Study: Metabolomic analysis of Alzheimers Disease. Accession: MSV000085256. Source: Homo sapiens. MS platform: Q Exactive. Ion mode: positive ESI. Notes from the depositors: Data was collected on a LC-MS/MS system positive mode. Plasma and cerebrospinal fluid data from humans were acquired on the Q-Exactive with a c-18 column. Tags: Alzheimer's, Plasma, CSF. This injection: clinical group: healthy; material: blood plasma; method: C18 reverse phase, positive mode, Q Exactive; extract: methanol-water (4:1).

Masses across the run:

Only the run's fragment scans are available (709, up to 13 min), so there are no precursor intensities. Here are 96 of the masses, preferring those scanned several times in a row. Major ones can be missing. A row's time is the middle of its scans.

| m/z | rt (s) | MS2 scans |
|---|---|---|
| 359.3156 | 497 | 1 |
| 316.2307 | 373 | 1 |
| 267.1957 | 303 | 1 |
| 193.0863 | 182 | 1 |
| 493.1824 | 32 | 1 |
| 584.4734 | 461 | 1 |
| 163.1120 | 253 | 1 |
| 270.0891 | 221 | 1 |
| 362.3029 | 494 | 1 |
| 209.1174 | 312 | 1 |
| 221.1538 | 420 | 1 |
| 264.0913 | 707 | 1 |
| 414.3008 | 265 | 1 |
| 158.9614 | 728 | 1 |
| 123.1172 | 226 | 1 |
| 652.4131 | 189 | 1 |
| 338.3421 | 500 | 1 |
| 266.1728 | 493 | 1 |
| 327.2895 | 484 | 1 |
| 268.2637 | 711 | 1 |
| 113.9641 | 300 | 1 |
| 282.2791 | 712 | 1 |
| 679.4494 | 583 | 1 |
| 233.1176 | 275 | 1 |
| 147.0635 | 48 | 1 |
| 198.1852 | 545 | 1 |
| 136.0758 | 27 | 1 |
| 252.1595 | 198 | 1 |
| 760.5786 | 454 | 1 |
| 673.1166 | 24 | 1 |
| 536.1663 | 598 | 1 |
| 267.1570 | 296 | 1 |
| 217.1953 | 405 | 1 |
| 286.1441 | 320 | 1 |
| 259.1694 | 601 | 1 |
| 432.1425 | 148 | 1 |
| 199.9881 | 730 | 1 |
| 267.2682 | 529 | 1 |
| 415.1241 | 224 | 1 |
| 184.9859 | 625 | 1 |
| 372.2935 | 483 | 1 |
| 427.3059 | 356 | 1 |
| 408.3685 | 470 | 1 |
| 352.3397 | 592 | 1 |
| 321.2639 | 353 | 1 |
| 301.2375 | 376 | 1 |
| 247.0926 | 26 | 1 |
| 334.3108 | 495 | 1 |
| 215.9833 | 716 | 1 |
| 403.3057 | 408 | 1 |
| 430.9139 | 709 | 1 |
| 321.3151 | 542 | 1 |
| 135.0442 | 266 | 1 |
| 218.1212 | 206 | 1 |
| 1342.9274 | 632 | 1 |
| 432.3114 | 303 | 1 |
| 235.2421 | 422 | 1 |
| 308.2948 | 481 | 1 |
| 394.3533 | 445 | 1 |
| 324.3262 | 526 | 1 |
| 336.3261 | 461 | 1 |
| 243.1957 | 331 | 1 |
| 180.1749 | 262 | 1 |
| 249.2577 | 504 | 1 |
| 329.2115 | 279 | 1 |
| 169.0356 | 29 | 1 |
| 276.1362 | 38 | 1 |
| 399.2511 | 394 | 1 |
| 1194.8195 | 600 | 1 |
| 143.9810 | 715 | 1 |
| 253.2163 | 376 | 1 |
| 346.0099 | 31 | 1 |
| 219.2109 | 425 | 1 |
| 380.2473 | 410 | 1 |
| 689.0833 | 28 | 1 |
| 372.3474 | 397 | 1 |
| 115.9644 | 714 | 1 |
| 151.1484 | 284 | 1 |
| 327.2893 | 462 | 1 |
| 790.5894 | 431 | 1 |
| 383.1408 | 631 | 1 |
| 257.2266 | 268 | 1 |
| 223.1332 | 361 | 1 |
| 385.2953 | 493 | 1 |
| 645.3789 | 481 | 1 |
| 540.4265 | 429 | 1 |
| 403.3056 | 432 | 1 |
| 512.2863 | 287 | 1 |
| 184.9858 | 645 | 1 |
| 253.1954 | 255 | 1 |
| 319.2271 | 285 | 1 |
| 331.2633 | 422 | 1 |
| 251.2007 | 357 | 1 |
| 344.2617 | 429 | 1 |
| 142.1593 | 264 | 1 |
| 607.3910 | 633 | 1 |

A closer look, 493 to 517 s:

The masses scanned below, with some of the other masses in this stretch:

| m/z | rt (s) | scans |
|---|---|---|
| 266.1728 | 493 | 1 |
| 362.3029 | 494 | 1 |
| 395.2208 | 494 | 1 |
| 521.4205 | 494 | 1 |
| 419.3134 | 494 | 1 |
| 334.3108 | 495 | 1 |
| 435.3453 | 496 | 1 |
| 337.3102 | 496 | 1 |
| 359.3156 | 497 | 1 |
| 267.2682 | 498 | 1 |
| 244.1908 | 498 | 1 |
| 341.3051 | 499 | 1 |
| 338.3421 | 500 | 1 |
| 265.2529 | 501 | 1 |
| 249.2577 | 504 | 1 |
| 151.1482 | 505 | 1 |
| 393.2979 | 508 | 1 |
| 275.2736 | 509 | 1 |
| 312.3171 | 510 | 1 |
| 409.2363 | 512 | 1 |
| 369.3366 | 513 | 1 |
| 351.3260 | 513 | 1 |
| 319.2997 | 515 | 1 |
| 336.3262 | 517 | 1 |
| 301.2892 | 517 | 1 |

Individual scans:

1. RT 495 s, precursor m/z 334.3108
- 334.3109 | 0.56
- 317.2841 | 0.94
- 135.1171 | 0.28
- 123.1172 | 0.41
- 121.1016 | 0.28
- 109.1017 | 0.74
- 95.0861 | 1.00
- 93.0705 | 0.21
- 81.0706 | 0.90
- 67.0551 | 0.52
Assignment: Composition C22H40NO+; not identified further. Confidence 1.00. Likely class: Fatty Acyls.
Peaks: 67.0551 C5H7+; 81.0706 C6H9+; 93.0705 C7H9+; 95.0861 C7H11+; 109.1017 C8H13+; 121.1016 C9H13+; 123.1172 C9H15+; 135.1171 C10H15+; 317.2841 C22H37O+ loss of NH3; 334.3109 precursor

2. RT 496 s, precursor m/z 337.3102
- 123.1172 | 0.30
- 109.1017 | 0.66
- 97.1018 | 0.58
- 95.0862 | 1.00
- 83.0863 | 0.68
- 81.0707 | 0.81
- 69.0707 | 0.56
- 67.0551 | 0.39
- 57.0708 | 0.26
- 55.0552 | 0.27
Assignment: Composition C22H41O2+; not identified further. Confidence 1.00. Likely class: Fatty Acyls.
Peaks: 55.0552 C4H7+; 57.0708 C4H9+; 67.0551 C5H7+; 69.0707 C5H9+; 81.0707 C6H9+; 83.0863 C6H11+; 95.0862 C7H11+; 97.1018 C7H13+; 109.1017 C8H13+; 123.1172 C9H15+

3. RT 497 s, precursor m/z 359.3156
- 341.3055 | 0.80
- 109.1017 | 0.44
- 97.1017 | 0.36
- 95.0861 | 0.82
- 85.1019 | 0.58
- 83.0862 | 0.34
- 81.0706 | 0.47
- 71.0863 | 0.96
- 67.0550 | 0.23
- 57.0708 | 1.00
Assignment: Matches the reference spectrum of MG 18:0: C21H42O4, ion [M+H]+. Branching and the place of the chain on the backbone are not determined.
Peaks: 57.0708 C4H9+; 67.0550 C5H7+; 71.0863 C5H11+; 81.0706 C6H9+; 83.0862 C6H11+; 85.1019 C6H13+; 95.0861 C7H11+; 97.1017 C7H13+; 109.1017 C8H13+; 341.3055 C21H41O3+ loss of H2O

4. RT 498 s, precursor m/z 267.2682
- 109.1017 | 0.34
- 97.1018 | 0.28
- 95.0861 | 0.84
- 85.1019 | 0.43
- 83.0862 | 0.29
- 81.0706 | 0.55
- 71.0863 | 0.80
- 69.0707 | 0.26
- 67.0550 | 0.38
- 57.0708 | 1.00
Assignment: Composition C18H35O+; not identified further. Confidence 1.00. Likely class: Fatty Acyls.
Peaks: 57.0708 C4H9+; 67.0550 C5H7+; 69.0707 C5H9+; 71.0863 C5H11+; 81.0706 C6H9+; 83.0862 C6H11+; 85.1019 C6H13+; 95.0861 C7H11+; 97.1018 C7H13+; 109.1017 C8H13+

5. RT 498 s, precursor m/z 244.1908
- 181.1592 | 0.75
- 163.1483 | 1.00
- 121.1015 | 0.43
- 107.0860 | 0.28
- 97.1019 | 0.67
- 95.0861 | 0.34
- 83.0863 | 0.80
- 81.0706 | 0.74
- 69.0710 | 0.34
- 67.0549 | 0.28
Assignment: Composition C13H26NO3+; not identified further. Confidence 1.00.
Peaks: 67.0549 C5H7+; 69.0710 C5H9+; 81.0706 C6H9+; 83.0863 C6H11+; 95.0861 C7H11+; 97.1019 C7H13+; 107.0860 C8H11+; 121.1015 C9H13+; 163.1483 C12H19+; 181.1592 C12H21O+ loss of CH5NO2

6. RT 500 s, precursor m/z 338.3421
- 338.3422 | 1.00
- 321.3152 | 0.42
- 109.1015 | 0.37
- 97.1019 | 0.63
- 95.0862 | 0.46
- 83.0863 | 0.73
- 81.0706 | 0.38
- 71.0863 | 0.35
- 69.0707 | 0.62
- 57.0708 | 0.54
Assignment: Lipid FA 22:1 amide (C22H43NO, [M+H]+), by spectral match. Compound class: fatty acid amide.
Peaks: 57.0708 C4H9+; 69.0707 C5H9+; 71.0863 C5H11+; 81.0706 C6H9+; 83.0863 C6H11+; 95.0862 C7H11+; 97.1019 C7H13+; 109.1015 C8H13+; 338.3422 precursor

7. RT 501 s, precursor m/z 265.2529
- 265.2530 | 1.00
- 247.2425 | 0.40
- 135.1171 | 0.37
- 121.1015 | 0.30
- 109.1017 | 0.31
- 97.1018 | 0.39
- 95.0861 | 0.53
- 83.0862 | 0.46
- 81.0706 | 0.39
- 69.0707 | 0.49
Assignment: FA 18:1, C18H34O2, [M+H-H2O]+ (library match).
Peaks: 69.0707 C5H9+; 81.0706 C6H9+; 83.0862 C6H11+; 95.0861 C7H11+; 97.1018 C7H13+; 109.1017 C8H13+; 121.1015 C9H13+; 135.1171 C10H15+; 247.2425 C18H31+ loss of H2O; 265.2530 precursor

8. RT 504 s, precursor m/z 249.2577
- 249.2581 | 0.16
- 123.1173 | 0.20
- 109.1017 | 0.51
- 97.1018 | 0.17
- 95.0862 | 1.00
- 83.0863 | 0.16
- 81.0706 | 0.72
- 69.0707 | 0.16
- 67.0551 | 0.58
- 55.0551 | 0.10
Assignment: Composition C18H33+; not identified further. Confidence 1.00.
Peaks: 55.0551 C4H7+; 67.0551 C5H7+; 69.0707 C5H9+; 81.0706 C6H9+; 83.0863 C6H11+; 95.0862 C7H11+; 97.1018 C7H13+; 109.1017 C8H13+; 123.1173 C9H15+; 249.2581 precursor

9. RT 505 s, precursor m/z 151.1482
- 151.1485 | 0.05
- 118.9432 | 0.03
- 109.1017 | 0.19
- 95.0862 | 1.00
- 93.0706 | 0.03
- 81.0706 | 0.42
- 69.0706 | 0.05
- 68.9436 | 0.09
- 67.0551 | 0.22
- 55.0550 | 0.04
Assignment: Composition C11H19+; not identified further. Confidence 1.00.
Peaks: 67.0551 C5H7+ loss of C6H12; 69.0706 C5H9+ loss of C6H10; 81.0706 C6H9+ loss of C5H10; 95.0862 C7H11+ loss of C4H8; 109.1017 C8H13+ loss of C3H6; 151.1485 precursor

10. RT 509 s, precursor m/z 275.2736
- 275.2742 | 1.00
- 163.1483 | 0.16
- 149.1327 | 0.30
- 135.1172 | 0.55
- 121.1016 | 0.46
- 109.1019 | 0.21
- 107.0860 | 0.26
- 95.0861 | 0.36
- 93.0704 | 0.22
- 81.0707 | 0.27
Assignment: Composition C20H35+; not identified further. Confidence 1.00.
Peaks: 81.0707 C6H9+; 93.0704 C7H9+; 95.0861 C7H11+; 107.0860 C8H11+; 109.1019 C8H13+; 121.1016 C9H13+; 135.1172 C10H15+; 149.1327 C11H17+; 163.1483 C12H19+; 275.2742 precursor

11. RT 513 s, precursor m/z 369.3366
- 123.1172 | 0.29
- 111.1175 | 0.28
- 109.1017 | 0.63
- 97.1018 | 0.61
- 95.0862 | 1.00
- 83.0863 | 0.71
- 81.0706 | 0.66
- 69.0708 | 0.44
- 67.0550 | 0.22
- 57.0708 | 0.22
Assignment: Composition C23H45O3+; not identified further. Confidence 1.00.
Peaks: 57.0708 C4H9+; 67.0550 C5H7+; 69.0708 C5H9+; 81.0706 C6H9+; 83.0863 C6H11+; 95.0862 C7H11+; 97.1018 C7H13+; 109.1017 C8H13+; 111.1175 C8H15+; 123.1172 C9H15+

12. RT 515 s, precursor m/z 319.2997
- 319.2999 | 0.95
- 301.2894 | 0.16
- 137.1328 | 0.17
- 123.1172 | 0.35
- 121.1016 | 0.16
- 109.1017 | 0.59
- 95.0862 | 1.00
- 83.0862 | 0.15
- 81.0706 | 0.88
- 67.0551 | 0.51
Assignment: Composition C22H39O+; not identified further. Confidence 1.00. Likely class: Fatty Acyls.
Peaks: 67.0551 C5H7+; 81.0706 C6H9+; 83.0862 C6H11+; 95.0862 C7H11+; 109.1017 C8H13+; 121.1016 C9H13+; 123.1172 C9H15+; 137.1328 C10H17+; 301.2894 C22H37+ loss of H2O; 319.2999 precursor

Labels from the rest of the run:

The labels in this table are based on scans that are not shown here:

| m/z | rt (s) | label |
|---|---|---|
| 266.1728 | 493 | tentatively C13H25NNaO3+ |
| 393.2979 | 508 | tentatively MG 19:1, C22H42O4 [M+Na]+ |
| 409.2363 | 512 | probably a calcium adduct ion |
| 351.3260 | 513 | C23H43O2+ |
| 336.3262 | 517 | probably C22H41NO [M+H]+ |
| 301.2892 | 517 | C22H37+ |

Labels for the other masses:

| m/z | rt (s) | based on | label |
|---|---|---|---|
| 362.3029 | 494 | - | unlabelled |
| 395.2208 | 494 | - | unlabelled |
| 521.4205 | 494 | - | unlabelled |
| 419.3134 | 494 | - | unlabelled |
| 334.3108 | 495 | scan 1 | C22H40NO+ |
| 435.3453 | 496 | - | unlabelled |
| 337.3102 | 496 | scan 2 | C22H41O2+ |
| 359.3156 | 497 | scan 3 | putatively MG 18:0, C21H42O4 [M+H]+ |
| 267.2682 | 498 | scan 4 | C18H35O+ |
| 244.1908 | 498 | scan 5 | C13H26NO3+ |
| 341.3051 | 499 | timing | probably [M+H-H2O]+ of the molecule that gives 359.3156 (putatively MG 18:0) |
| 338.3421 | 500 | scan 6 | putatively FA 22:1 amide, C22H43NO [M+H]+, usually a lab contaminant |
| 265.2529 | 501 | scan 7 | putatively FA 18:1, C18H34O2 [M+H-H2O]+ |
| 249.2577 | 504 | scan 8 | C18H33+ |
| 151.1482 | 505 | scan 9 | C11H19+ |
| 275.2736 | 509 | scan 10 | C20H35+ |
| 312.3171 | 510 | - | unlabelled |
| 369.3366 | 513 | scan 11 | C23H45O3+ |
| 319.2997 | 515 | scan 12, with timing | probably [M+H-NH3]+ of the molecule that gives 336.3262 (C22H41NO) |

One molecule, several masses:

- At 497 s, 2 masses probably come from one molecule, putatively MG 18:0 (C21H42O4): 359.3156 [M+H]+ and 341.3051 [M+H-H2O]+.
- At 517 s, 2 masses probably come from one molecule, C22H41NO: 336.3262 [M+H]+ and 319.2997 [M+H-NH3]+.